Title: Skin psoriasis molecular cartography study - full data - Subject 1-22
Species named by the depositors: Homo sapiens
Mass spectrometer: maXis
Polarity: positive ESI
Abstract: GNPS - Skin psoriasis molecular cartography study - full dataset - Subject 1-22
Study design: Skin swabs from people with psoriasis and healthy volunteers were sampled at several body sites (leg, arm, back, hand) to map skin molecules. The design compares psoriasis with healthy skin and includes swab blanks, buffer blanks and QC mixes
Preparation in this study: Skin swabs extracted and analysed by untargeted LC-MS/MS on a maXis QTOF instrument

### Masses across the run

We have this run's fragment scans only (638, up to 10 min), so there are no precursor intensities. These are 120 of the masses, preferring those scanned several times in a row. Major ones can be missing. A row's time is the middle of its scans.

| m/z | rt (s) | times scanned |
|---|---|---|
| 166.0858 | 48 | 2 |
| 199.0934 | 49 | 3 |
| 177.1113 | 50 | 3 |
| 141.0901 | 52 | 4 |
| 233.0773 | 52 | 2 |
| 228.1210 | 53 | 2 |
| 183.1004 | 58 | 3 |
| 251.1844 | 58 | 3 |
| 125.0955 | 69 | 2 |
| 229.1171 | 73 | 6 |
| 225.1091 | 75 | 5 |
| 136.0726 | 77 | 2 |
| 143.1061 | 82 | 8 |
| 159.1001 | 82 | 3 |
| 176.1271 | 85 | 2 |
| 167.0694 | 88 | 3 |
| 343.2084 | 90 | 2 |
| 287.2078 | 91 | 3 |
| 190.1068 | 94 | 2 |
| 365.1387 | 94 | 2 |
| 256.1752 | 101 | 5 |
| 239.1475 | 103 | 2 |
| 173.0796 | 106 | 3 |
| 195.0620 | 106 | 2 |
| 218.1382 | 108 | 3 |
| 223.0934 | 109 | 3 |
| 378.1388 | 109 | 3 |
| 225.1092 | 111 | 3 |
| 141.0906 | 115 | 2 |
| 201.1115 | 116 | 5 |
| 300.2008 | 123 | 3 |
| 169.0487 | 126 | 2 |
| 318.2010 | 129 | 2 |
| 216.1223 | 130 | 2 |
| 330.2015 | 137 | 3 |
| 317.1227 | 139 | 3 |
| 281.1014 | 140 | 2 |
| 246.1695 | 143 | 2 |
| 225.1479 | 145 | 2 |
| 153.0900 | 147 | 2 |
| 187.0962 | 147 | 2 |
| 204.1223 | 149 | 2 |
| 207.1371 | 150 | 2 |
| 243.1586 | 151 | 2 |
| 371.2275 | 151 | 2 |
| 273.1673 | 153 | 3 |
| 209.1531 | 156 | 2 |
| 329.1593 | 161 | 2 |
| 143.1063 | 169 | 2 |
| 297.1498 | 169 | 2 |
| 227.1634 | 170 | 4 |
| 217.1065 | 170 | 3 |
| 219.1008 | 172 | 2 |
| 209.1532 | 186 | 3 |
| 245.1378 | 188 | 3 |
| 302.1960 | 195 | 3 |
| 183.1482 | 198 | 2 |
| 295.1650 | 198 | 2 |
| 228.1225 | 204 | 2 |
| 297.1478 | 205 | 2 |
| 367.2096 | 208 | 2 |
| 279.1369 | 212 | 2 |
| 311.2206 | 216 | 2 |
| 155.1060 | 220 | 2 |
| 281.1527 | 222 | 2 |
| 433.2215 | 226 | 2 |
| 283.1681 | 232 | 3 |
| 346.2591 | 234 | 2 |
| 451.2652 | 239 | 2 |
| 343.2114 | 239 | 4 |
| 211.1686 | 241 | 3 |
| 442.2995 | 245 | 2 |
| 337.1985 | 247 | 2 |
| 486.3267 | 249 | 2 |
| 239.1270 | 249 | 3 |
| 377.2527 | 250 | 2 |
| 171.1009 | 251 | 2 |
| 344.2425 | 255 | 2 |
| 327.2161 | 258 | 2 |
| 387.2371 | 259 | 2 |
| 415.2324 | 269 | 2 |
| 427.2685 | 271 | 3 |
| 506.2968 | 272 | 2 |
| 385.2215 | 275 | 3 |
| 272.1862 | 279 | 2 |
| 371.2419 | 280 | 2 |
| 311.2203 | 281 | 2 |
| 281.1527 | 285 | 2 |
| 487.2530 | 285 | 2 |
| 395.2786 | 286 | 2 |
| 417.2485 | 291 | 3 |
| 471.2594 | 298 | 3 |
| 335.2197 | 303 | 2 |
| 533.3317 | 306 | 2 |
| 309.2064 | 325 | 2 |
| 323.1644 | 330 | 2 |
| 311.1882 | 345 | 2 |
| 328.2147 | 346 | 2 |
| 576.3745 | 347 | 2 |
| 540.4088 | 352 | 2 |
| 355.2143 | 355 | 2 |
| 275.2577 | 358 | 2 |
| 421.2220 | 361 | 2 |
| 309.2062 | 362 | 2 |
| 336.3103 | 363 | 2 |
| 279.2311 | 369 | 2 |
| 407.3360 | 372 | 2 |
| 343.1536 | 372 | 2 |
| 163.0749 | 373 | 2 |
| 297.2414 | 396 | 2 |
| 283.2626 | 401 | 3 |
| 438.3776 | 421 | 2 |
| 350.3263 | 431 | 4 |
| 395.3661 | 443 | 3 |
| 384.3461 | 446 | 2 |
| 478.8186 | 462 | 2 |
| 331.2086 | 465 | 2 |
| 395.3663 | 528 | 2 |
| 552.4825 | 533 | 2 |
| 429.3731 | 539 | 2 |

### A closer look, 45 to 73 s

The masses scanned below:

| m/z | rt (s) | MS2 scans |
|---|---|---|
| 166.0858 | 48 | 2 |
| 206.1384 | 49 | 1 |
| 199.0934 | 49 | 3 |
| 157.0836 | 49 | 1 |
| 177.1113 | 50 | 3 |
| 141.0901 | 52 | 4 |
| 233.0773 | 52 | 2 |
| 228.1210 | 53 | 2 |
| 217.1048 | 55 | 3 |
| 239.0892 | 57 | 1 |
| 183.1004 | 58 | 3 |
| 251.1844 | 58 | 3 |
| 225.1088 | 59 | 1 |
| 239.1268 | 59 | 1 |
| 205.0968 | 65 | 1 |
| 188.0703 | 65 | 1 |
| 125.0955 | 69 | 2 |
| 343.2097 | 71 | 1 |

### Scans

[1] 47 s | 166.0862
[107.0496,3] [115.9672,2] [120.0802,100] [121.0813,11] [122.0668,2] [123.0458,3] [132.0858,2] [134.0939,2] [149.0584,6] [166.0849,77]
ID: Ion formula C9H12NO2+; adduct and structure open. This scan alone may not settle the call.
Peak assignments: m/z 166.0849 precursor; m/z 149.0584 C9H9O2+ loss of NH3; m/z 120.0802 C8H10N+ loss of CH2O2

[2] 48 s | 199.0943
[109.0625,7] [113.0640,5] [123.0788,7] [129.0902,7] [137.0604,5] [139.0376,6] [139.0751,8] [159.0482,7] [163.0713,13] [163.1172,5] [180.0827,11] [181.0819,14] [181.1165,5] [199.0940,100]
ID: Ion formula C8H16NaO4+; adduct and structure open. This ion alone may not settle the call.

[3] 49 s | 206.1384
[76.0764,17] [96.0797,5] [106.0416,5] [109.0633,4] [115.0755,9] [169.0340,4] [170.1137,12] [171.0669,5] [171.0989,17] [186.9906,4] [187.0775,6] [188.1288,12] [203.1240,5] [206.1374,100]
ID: Ion formula probably C9H20NO4+.

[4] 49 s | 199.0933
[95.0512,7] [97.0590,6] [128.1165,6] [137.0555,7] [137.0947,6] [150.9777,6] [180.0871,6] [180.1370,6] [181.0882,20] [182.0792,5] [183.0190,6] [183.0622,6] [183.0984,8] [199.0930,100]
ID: Ion formula C8H16NaO4+; adduct and structure open. This ion alone may not settle the call.

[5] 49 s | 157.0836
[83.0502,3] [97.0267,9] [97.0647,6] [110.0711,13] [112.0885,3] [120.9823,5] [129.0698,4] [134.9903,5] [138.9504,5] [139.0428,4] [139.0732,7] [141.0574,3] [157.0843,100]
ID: Losses from the precursor: H2O to 139.0732.

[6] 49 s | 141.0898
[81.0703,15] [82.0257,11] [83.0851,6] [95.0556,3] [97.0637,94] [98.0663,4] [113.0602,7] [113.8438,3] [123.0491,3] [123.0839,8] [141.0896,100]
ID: Ion formula probably C8H13O2+. This spectrum alone may not be enough to confirm it.
Peak assignments: m/z 141.0896 precursor; m/z 113.0602 C6H9O2+ loss of C2H4; m/z 97.0637 C6H9O+ loss of C2H4O; m/z 83.0851 C6H11+ loss of C2H2O2; m/z 81.0703 C6H9+ loss of C2H4O2

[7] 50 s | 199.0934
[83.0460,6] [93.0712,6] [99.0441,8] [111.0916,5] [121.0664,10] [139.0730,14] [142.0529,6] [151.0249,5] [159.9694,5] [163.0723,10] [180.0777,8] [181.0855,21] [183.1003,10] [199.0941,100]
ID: Ion formula C8H16NaO4+; adduct and structure open. This ion alone may not settle the call.

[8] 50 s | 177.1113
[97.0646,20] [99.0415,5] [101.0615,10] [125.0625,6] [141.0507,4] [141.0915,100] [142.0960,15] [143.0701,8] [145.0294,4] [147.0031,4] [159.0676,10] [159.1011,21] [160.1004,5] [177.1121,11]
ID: C8H17O4+; most likely C8H16O4 as [M+H]+. No structure assigned. This scan alone may not settle the call.
Peak assignments: m/z 177.1121 precursor; m/z 159.1011 C8H15O3+ loss of H2O; m/z 143.0701 C7H11O3+; m/z 141.0915 C8H13O2+ loss of 2 H2O; m/z 97.0646 C6H9O+

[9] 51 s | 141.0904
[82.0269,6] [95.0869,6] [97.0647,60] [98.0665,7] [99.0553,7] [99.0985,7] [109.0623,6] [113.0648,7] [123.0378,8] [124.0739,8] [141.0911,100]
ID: Comes out with scan 8, and the two masses fit one molecule, C8H16O4, as [M+H]+ there and [M+H-2H2O]+ here. The ion is then C8H13O2+.
Peak assignments: m/z 141.0911 precursor; m/z 97.0647 C6H9O+ loss of C2H4O

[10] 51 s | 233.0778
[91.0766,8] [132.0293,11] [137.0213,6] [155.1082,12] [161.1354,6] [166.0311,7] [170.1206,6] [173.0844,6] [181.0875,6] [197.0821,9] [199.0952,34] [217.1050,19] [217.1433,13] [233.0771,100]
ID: Ion formula probably C11H14NaO4+. This spectrum alone may not be enough to confirm it.

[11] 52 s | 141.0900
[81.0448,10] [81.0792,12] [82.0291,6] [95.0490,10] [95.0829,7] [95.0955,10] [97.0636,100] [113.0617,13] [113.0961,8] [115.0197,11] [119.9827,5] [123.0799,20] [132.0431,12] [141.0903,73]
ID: Appears at about the same time as scan 8, and the two masses fit one molecule, C8H16O4, as [M+H]+ there and [M+H-2H2O]+ here. So this ion is probably C8H13O2+.
Peak assignments: m/z 141.0903 precursor; m/z 123.0799 C8H11O+ loss of H2O; m/z 113.0961 C7H13O+ loss of CO; m/z 97.0636 C6H9O+ loss of C2H4O; m/z 95.0490 C6H7O+ loss of C2H6O

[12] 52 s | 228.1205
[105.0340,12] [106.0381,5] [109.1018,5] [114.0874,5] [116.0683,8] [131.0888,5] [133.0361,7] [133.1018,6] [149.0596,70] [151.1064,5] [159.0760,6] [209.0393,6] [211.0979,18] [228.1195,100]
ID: Ion formula probably C9H19NNaO4+. This ion alone may not settle the call.

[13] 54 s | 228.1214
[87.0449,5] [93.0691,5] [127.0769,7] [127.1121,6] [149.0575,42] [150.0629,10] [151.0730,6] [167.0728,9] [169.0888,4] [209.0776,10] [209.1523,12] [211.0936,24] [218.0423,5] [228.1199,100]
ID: Ion formula probably C11H18NO4+. This scan alone may not settle the call.

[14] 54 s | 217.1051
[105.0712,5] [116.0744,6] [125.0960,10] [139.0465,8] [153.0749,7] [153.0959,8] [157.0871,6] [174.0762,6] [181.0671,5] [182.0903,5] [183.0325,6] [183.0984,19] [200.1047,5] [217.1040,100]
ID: Low-mass fragments fit 125.0960 C8H13O+.

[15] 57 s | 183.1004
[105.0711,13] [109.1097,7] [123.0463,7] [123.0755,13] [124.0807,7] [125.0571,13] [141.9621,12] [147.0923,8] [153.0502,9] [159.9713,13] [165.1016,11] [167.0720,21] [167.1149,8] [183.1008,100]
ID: Ion formula C10H15O3+; adduct and structure open. This scan alone may not settle the call.

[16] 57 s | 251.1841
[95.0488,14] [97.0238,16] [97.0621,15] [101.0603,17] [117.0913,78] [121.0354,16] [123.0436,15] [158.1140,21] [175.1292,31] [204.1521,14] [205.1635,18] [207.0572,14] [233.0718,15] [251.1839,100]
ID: Low-mass fragments fit 117.0913 C6H13O2+.

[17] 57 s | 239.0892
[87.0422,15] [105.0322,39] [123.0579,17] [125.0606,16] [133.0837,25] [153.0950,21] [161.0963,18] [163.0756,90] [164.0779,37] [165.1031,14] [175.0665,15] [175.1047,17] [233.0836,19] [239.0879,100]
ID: Ion formula probably C10H16NaO5+. This ion alone may not settle the call.

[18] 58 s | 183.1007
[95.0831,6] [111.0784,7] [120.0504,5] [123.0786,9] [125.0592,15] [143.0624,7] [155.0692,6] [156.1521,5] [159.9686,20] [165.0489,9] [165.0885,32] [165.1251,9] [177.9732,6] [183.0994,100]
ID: C10H15O3+; most likely C10H14O3 as [M+H]+. No structure assigned.

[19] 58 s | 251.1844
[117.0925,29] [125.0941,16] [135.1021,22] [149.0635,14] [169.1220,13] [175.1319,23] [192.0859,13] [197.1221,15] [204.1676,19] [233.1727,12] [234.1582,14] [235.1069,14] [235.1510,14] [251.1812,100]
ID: Losses from the precursor: NH3 to 234.1582, H2O to 233.1727.

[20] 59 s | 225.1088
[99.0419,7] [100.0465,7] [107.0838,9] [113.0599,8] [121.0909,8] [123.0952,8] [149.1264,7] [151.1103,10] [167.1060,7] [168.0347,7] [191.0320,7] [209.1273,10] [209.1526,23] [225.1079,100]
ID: Ion formula probably C10H18NaO4+. This scan alone may not settle the call.

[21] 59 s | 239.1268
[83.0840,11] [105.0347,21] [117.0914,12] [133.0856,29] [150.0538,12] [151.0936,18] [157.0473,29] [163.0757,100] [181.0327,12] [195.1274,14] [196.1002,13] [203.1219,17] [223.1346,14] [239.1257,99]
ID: Ion formula probably C13H19O4+.

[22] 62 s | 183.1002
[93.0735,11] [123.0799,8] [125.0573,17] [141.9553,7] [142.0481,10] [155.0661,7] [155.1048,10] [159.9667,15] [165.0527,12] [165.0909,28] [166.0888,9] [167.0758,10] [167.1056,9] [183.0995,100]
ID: Ion formula probably C10H15O3+. This scan alone may not settle the call.

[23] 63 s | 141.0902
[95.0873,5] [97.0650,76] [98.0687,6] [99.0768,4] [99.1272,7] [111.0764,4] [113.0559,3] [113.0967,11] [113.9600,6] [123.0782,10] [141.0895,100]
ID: This mass peaks at the same time as that of scan 8, and the two masses fit one molecule, C8H16O4, as [M+H]+ there and [M+H-2H2O]+ here. The ion is then C8H13O2+.
Peak assignments: m/z 141.0895 precursor; m/z 113.0967 C7H13O+ loss of CO; m/z 97.0650 C6H9O+ loss of C2H4O

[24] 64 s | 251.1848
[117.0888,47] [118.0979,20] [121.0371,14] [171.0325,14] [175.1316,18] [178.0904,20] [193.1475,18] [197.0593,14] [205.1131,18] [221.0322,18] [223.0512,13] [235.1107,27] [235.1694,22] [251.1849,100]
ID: Low-mass fragments fit 118.0979 C4H12N3O+.

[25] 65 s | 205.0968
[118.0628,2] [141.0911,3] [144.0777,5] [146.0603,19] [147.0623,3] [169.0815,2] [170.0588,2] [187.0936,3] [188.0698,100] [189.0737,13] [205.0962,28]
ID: [M+H]+ of C11H12N2O2, probably Tryptophan, NC(Cc1c[nH]c2ccccc12)C(=O)O.
Candidates for C11H12N2O2 [M+H]+, with the chance of each: 0.83 Tryptophan, NC(Cc1c[nH]c2ccccc12)C(=O)O; 0.17 something else
Peak assignments: m/z 205.0962 precursor; m/z 188.0698 C11H10NO2+ loss of NH3; m/z 146.0603 C9H8NO+ loss of C2H5NO

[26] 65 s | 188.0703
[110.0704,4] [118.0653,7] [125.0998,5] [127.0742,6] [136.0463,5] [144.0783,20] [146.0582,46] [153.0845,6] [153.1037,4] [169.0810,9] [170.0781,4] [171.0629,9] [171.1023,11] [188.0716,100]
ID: Appears at about the same time as scan 25, and together they fit one molecule, C11H12N2O2, as [M+H]+ there and [M+H-NH3]+ here. Without that clue: Losses from the precursor: C2H2O to 146.0582. Low-mass fragments fit 118.0653 C8H8N+.

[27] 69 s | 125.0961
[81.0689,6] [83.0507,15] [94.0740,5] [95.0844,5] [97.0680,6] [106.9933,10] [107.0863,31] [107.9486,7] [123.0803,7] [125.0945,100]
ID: C8H13O+; most likely C8H12O as [M+H]+. No structure assigned.

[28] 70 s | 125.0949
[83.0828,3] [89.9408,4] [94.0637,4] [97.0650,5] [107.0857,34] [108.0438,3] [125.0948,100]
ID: C8H13O+; most likely C8H12O as [M+H]+. No structure assigned. This scan alone may not settle the call.
Candidates for C8H12O [M+H]+, with the chance of each: 0.12 2-methylidene-3-prop-1-en-2-yloxolane, C=C(C)C1CCOC1=C; 0.04 4-ethyl-4-methylcyclopent-2-en-1-one, CCC1(C)C=CC(=O)C1; 0.04 2-prop-1-en-2-ylcyclopentan-1-one, C=C(C)C1CCCC1=O; 0.80 something else
Peak assignments: m/z 125.0948 precursor; m/z 107.0857 C8H11+ loss of H2O; m/z 97.0650 C6H9O+ loss of C2H4

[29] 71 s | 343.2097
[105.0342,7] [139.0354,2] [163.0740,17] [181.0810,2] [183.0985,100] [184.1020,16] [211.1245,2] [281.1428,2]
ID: Ion formula probably C16H32NaO6+. This scan alone may not settle the call.
Peak assignments: m/z 183.0985 C8H16NaO3+ loss of C8H16O3; m/z 163.0740 C10H11O2+

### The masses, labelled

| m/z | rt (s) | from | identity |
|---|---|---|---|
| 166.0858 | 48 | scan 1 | probably C9H12NO2+ |
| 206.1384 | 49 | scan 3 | tentatively C9H20NO4+ |
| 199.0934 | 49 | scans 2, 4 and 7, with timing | probably [M+Na]+ of the molecule that gives 177.1113 (C8H16O4) |
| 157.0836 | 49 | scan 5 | unknown |
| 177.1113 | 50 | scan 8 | probably C8H16O4 [M+H]+ |
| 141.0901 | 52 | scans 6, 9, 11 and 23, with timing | probably [M+H-2H2O]+ of the molecule that gives 177.1113 (C8H16O4) |
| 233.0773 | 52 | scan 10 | tentatively C11H14NaO4+ |
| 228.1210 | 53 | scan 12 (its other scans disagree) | tentatively C9H19NNaO4+ |
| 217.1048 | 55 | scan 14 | unknown |
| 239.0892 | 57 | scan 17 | tentatively C10H16NaO5+ |
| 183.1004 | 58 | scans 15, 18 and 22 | probably C10H14O3 [M+H]+ |
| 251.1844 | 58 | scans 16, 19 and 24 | unknown |
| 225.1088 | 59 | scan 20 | tentatively C10H18NaO4+ |
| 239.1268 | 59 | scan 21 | tentatively C13H19O4+ |
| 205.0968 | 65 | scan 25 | likely Tryptophan, C11H12N2O2 [M+H]+ |
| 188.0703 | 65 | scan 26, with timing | probably [M+H-NH3]+ of the molecule that gives 205.0968 (likely Tryptophan) |
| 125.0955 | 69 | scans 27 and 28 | probably C8H12O [M+H]+ |
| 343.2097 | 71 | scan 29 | tentatively C16H32NaO6+ |

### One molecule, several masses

- At 50 s, 3 masses probably come from one molecule, C8H16O4: 177.1113 [M+H]+, 199.0934 [M+Na]+ and 141.0901 [M+H-2H2O]+.
- At 65 s, 2 masses probably come from one molecule, likely Tryptophan (C11H12N2O2): 205.0968 [M+H]+ and 188.0703 [M+H-NH3]+.